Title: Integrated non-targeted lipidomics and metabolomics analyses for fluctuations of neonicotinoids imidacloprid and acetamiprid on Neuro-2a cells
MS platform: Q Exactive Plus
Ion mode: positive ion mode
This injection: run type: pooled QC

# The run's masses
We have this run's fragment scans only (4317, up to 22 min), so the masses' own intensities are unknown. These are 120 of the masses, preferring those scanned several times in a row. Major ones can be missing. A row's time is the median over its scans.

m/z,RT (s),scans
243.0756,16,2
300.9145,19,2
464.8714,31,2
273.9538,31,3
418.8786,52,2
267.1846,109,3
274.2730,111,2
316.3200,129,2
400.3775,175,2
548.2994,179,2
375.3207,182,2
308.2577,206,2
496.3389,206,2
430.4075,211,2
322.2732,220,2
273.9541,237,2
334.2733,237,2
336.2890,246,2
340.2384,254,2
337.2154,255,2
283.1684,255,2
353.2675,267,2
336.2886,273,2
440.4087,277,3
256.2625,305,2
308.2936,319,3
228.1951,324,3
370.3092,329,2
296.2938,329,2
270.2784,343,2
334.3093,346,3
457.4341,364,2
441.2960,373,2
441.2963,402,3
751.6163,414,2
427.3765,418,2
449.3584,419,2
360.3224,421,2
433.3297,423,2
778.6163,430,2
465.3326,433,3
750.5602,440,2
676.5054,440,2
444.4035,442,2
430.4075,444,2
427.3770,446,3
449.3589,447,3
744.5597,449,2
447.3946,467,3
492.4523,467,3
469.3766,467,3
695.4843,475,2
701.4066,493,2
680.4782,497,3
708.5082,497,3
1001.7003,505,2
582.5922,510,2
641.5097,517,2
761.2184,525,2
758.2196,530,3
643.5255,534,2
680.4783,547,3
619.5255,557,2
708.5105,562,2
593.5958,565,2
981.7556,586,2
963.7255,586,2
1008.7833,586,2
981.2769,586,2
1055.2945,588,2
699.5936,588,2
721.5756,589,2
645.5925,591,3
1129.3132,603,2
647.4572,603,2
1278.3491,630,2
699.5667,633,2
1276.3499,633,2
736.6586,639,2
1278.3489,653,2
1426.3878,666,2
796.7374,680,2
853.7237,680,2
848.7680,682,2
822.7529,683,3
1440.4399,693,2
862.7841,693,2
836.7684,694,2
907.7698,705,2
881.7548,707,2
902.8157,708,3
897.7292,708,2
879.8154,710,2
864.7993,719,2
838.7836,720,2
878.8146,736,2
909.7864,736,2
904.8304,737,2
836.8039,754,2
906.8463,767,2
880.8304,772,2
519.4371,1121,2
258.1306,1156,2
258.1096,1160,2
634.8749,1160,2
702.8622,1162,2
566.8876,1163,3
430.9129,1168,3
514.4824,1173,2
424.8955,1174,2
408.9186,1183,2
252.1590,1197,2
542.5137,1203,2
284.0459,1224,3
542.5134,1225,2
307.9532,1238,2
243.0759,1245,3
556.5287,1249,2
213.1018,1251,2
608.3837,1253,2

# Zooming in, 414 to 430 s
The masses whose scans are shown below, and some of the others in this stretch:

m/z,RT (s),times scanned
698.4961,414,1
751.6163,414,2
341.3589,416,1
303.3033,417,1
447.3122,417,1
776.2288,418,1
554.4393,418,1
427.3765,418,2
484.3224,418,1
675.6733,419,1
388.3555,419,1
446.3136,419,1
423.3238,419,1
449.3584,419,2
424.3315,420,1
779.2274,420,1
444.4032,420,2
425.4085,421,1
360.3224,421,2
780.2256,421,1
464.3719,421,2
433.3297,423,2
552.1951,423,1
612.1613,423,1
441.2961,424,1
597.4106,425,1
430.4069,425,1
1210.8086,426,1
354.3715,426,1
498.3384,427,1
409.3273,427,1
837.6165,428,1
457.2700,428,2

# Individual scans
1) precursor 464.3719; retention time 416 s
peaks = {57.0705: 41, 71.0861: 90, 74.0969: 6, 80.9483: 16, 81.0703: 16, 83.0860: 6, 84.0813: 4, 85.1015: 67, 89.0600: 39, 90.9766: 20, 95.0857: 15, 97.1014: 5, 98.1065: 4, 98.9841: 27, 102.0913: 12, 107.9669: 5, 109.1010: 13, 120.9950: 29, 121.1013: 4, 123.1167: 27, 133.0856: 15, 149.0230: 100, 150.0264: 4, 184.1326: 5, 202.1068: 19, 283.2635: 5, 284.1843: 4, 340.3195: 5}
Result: Composition C28H50NO4+; not identified further.

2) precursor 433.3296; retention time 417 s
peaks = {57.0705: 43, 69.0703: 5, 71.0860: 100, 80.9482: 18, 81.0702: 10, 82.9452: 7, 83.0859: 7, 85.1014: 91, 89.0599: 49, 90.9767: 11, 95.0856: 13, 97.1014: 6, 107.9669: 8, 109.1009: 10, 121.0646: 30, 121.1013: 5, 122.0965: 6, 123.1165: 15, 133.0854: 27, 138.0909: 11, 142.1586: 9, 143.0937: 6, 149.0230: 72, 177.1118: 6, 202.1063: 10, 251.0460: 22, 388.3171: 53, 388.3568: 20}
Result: Composition C27H45O4+; not identified further.
Structure candidates for C27H44O4 [M+H]+, most likely first: CC(CC(=O)OCC=CCO)C1CCC2C3CCC4CC(O)CCC4(C)C3CCC12C (6%); Isolithocholic acid, acetate-methyl ester, COC(=O)CCC(C)C1CCC2C3CCC4CC(OC(C)=O)CCC4(C)C3CCC12C (5%); CCC(C)C1CCC2C3C(OC(C)=O)CC4CC(OC(C)=O)CCC4(C)C3CCC12C (4%); not listed (85%)

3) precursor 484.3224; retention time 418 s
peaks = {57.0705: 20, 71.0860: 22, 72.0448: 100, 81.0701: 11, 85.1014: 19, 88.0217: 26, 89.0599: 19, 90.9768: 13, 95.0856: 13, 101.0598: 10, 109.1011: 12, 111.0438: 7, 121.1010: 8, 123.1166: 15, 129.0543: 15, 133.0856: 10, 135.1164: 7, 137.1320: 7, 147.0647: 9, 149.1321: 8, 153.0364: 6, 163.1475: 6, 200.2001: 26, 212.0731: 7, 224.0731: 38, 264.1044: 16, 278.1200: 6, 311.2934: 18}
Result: Low-mass fragments fit 129.0543 C6H9O3+, 89.0599 C4H9O2+, 85.1014 C6H13+, 72.0448 C3H6NO+, 71.0860 C5H11+.

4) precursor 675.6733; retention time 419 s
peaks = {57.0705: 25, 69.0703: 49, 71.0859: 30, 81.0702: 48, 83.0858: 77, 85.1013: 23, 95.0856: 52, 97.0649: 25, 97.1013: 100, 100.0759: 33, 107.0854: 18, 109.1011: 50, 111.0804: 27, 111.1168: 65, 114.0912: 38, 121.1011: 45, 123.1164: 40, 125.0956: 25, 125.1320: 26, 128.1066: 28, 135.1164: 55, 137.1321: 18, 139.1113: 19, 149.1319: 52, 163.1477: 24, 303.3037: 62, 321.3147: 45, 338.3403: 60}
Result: Composition C44H87N2O2+; not identified further. Likely class: Fatty Acyls.

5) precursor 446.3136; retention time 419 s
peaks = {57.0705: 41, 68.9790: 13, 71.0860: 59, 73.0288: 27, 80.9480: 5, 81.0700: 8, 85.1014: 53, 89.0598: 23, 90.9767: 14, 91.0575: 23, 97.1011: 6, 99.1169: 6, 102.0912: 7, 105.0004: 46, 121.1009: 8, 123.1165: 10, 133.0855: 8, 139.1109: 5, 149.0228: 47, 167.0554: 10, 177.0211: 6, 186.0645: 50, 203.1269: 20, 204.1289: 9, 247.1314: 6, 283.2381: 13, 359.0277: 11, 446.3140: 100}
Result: Low-mass fragments fit 133.0855 C6H13O3+, 89.0598 C4H9O2+, 85.1014 C6H13+, 73.0288 C3H5O2+, 71.0860 C5H11+.

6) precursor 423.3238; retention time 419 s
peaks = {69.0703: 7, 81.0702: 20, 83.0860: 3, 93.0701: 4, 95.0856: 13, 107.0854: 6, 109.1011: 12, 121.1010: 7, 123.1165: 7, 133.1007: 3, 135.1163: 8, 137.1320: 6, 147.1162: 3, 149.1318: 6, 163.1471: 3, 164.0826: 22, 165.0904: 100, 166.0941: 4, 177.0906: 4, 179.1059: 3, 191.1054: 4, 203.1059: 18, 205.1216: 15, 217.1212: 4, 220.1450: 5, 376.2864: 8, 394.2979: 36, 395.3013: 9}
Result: Tentative composition C29H43O2+. Likely class: Prenol lipids.
Structure candidates, most likely first: Vatiquinone, CC(C)=CCCC(C)=CCCC(C)=CCCC(C)(O)CCC1=C(C)C(=O)C(C)=C(C)C1=O as [M+H-H2O]+ (7%); CC(C=CC1C(C)CCCC1(C)C)=CC=CC1(C)CCc2c(C)c(O)c(C)c(C)c2O1 as [M+H]+ (6%); CC(C)=CCCC(C)=CCCC(C)=CC=CC1(C)CCc2c(C)c(O)c(C)c(C)c2O1 as [M+H]+ (in silico) (4%); not listed (83%)

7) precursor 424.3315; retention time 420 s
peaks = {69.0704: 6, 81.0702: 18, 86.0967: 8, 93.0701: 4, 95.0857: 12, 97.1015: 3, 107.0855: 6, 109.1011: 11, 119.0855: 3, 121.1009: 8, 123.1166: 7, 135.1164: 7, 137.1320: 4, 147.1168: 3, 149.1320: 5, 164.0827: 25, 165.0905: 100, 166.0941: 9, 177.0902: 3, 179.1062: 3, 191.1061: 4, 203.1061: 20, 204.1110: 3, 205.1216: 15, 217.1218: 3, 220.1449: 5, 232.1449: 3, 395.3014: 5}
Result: Precursor ion composition C29H44O2+; no structure assigned.

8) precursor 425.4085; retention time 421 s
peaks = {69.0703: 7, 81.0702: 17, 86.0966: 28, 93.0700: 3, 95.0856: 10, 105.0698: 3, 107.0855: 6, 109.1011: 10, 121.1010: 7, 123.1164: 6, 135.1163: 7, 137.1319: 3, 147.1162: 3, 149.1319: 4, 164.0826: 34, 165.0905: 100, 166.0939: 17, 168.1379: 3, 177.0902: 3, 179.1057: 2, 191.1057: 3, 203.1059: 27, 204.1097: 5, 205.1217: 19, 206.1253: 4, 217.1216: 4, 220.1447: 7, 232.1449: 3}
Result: Low-mass fragments fit 135.1163 C10H15+, 109.1011 C8H13+, 95.0856 C7H11+, 86.0966 C5H12N+, 81.0702 C6H9+. Formula candidates: C26H53N2O2+, score 0.69. The first would be C26H52N2O2 as [M+H]+.

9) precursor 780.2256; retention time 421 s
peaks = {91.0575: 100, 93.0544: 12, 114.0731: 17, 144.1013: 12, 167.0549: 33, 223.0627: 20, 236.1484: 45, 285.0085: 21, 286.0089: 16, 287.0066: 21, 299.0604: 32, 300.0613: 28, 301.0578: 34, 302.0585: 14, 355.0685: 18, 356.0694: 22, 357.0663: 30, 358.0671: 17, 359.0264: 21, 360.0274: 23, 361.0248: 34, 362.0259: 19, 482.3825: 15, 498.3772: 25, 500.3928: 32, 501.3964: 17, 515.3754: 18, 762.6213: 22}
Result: Low-mass fragments fit 93.0544 C3H9O3+.

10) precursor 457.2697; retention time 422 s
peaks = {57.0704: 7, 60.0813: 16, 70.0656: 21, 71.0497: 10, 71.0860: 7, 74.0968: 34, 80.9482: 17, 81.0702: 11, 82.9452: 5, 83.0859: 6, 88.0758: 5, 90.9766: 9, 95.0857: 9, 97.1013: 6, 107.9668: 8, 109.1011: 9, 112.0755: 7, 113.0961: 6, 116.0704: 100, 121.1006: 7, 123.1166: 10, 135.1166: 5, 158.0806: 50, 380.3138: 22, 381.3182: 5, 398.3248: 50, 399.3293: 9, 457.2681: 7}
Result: Low-mass fragments fit 116.0704 C5H10NO2+, 81.0702 C6H9+, 74.0968 C4H12N+, 70.0656 C4H8N+, 60.0813 C3H10N+.

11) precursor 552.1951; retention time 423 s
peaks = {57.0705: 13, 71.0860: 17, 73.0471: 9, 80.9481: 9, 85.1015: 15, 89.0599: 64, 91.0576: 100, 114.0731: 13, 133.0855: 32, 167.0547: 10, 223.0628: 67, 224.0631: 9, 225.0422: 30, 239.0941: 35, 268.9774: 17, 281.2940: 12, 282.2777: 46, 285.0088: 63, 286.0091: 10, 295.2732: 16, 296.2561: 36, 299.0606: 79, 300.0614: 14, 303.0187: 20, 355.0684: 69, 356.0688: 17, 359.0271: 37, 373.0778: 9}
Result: Low-mass fragments fit 133.0855 C6H13O3+, 89.0599 C4H9O2+, 85.1015 C6H13+, 71.0860 C5H11+.

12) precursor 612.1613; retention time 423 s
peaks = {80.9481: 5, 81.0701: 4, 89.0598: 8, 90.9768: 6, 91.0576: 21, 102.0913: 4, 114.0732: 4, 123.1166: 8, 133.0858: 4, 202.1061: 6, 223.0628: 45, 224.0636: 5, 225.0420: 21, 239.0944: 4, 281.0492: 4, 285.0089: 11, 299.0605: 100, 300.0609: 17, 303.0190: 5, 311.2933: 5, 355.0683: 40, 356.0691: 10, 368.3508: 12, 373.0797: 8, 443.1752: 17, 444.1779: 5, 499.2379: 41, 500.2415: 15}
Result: Likely siloxane background ion.

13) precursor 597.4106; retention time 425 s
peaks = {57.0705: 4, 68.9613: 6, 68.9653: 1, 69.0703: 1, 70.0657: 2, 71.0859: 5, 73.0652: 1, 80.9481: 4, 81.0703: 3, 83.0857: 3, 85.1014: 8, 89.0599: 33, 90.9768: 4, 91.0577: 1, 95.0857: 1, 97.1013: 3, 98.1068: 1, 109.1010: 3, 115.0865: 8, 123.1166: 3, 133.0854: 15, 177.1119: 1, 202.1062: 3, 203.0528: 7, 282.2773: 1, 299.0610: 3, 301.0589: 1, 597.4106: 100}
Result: Tentative composition C35H58NaO6+.
Structure candidates for C35H58O6 [M+Na]+, most likely first: Clerosterol glucoside, C=C(C)C(CC)CCC(C)C1CCC2C3CC=C4CC(OC5OC(CO)C(O)C(O)C5O)CCC4(C)C3CCC12C (15%); not listed (85%)

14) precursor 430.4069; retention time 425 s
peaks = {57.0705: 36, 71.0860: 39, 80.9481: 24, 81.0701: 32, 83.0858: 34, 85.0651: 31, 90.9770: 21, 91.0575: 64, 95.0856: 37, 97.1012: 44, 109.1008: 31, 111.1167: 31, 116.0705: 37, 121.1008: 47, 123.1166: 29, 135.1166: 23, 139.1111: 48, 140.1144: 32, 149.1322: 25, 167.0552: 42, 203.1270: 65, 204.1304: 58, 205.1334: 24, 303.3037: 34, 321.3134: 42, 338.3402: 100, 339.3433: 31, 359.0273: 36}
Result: Low-mass fragments fit 116.0705 C5H10NO2+, 97.1012 C7H13+, 95.0856 C7H11+, 83.0858 C6H11+, 71.0860 C5H11+.

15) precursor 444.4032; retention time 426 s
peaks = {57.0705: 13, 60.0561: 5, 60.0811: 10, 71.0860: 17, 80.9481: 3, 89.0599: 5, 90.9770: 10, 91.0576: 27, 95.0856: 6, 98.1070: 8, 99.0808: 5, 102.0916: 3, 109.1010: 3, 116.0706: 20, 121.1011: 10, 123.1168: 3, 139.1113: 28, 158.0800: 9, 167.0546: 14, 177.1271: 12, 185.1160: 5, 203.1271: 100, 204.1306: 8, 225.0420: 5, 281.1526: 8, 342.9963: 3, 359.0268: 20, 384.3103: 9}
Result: C26H54NO4+; most likely C26H50O4 as [M+NH4]+. No structure assigned. Likely class: Fatty Acyls.
Structure candidates for C26H50O4 [M+NH4]+, most likely first: Dioctyl sebacate, CCCCCCCCOC(=O)CCCCCCCCC(=O)OCCCCCCCC (34%); bis(6-methylheptyl) decanedioate, CC(C)CCCCCOC(=O)CCCCCCCCC(=O)OCCCCCC(C)C (5%); 10-O-octan-2-yl 1-O-octyl decanedioate, CCCCCCCCOC(=O)CCCCCCCCC(=O)OC(C)CCCCCC (5%); dioctan-3-yl decanedioate, CCCCCC(CC)OC(=O)CCCCCCCCC(=O)OC(CC)CCCCC (4%); 1-O-decyl 10-O-hexan-2-yl decanedioate, CCCCCCCCCCOC(=O)CCCCCCCCC(=O)OC(C)CCCC (3%); not listed (49%)

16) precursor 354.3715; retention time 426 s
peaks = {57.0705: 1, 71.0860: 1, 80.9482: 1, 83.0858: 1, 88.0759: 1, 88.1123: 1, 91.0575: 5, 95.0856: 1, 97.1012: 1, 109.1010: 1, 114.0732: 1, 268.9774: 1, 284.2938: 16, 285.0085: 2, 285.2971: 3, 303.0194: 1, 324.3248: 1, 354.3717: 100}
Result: C23H48NO+; most likely C23H47NO as [M+H]+. No structure assigned.
Structure candidates for C23H47NO [M+H]+, most likely first: CCCCCCCCCCCCCCCCCC(=O)NCC(C)CC (in silico) (11%); amylamine-C18:0, CCCCCCCCCCCCCCCCCC(=O)NCCCCC (3%); not listed (86%)

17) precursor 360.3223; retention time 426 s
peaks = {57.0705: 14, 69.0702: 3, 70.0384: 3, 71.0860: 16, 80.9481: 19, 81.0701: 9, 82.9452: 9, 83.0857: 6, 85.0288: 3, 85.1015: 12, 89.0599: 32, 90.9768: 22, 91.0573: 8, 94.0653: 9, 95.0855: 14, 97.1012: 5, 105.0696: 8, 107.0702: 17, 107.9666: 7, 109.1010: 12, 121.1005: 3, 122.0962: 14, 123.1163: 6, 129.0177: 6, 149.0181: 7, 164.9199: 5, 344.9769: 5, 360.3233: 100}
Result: Composition C22H43NNaO+; not identified further. Likely class: Fatty Acyls. This ion alone may not settle the call.

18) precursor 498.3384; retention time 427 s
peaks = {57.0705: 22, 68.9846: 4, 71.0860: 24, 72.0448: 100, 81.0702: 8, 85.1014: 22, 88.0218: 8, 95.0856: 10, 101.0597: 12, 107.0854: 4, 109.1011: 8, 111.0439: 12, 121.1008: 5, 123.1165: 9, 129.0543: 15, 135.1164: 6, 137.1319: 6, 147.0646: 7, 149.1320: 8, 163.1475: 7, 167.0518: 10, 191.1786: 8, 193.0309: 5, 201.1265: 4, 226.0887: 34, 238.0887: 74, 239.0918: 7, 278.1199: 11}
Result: Tentative composition C31H48NO2S+.

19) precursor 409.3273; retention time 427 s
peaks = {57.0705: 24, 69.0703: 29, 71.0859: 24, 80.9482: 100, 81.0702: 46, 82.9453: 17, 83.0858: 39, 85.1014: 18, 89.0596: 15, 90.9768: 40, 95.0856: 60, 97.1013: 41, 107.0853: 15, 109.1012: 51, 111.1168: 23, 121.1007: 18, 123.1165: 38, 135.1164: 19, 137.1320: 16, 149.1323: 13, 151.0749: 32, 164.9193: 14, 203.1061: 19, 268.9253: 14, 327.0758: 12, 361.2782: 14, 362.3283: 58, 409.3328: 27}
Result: Low-mass fragments fit 109.1012 C8H13+, 97.1013 C7H13+, 95.0856 C7H11+, 83.0858 C6H11+, 81.0702 C6H9+.

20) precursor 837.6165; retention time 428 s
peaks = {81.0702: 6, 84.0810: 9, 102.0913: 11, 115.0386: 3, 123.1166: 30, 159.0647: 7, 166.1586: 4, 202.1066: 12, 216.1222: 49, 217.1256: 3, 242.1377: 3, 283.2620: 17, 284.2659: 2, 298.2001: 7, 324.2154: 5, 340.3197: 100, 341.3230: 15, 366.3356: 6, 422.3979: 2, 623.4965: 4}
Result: Low-mass fragments fit 102.0913 C5H12NO+, 84.0810 C5H10N+, 81.0702 C6H9+.

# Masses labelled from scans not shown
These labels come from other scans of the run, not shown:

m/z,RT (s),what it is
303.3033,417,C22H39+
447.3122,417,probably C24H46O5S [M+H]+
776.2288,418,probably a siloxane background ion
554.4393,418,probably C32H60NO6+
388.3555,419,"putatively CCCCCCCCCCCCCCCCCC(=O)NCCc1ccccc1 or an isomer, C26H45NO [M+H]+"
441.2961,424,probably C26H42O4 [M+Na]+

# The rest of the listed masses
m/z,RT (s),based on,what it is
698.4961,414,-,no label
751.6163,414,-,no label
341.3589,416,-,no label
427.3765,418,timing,probably [M+H]+ of the molecule that gives 444.4032 (C26H50O4)
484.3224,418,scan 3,no label
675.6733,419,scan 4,C44H87N2O2+
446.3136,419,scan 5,no label
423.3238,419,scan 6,tentatively C29H43O2+
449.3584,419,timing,probably [M+Na]+ of the molecule that gives 444.4032 (C26H50O4)
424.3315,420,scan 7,C29H44O2+
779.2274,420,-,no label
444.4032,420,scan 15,probably C26H50O4 [M+NH4]+
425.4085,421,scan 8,no label
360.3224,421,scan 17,probably C22H43NNaO+
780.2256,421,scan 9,no label
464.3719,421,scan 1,C28H50NO4+
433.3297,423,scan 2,C27H45O4+
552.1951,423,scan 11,no label
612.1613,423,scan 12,probably a siloxane background ion
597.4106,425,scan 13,tentatively C35H58NaO6+
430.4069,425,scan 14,no label
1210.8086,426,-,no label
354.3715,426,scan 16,probably C23H47NO [M+H]+
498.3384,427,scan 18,tentatively C31H48NO2S+
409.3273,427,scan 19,no label
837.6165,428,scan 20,no label
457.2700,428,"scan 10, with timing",probably [M+K]+ of the molecule that gives 441.2961 (C26H42O4)

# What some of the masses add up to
- At 420 s, 3 masses probably come from one molecule, C26H50O4: 444.4032 [M+NH4]+, 427.3765 [M+H]+ and 449.3584 [M+Na]+.
- At 424 s, 2 masses probably come from one molecule, C26H42O4: 441.2961 [M+Na]+ and 457.2700 [M+K]+.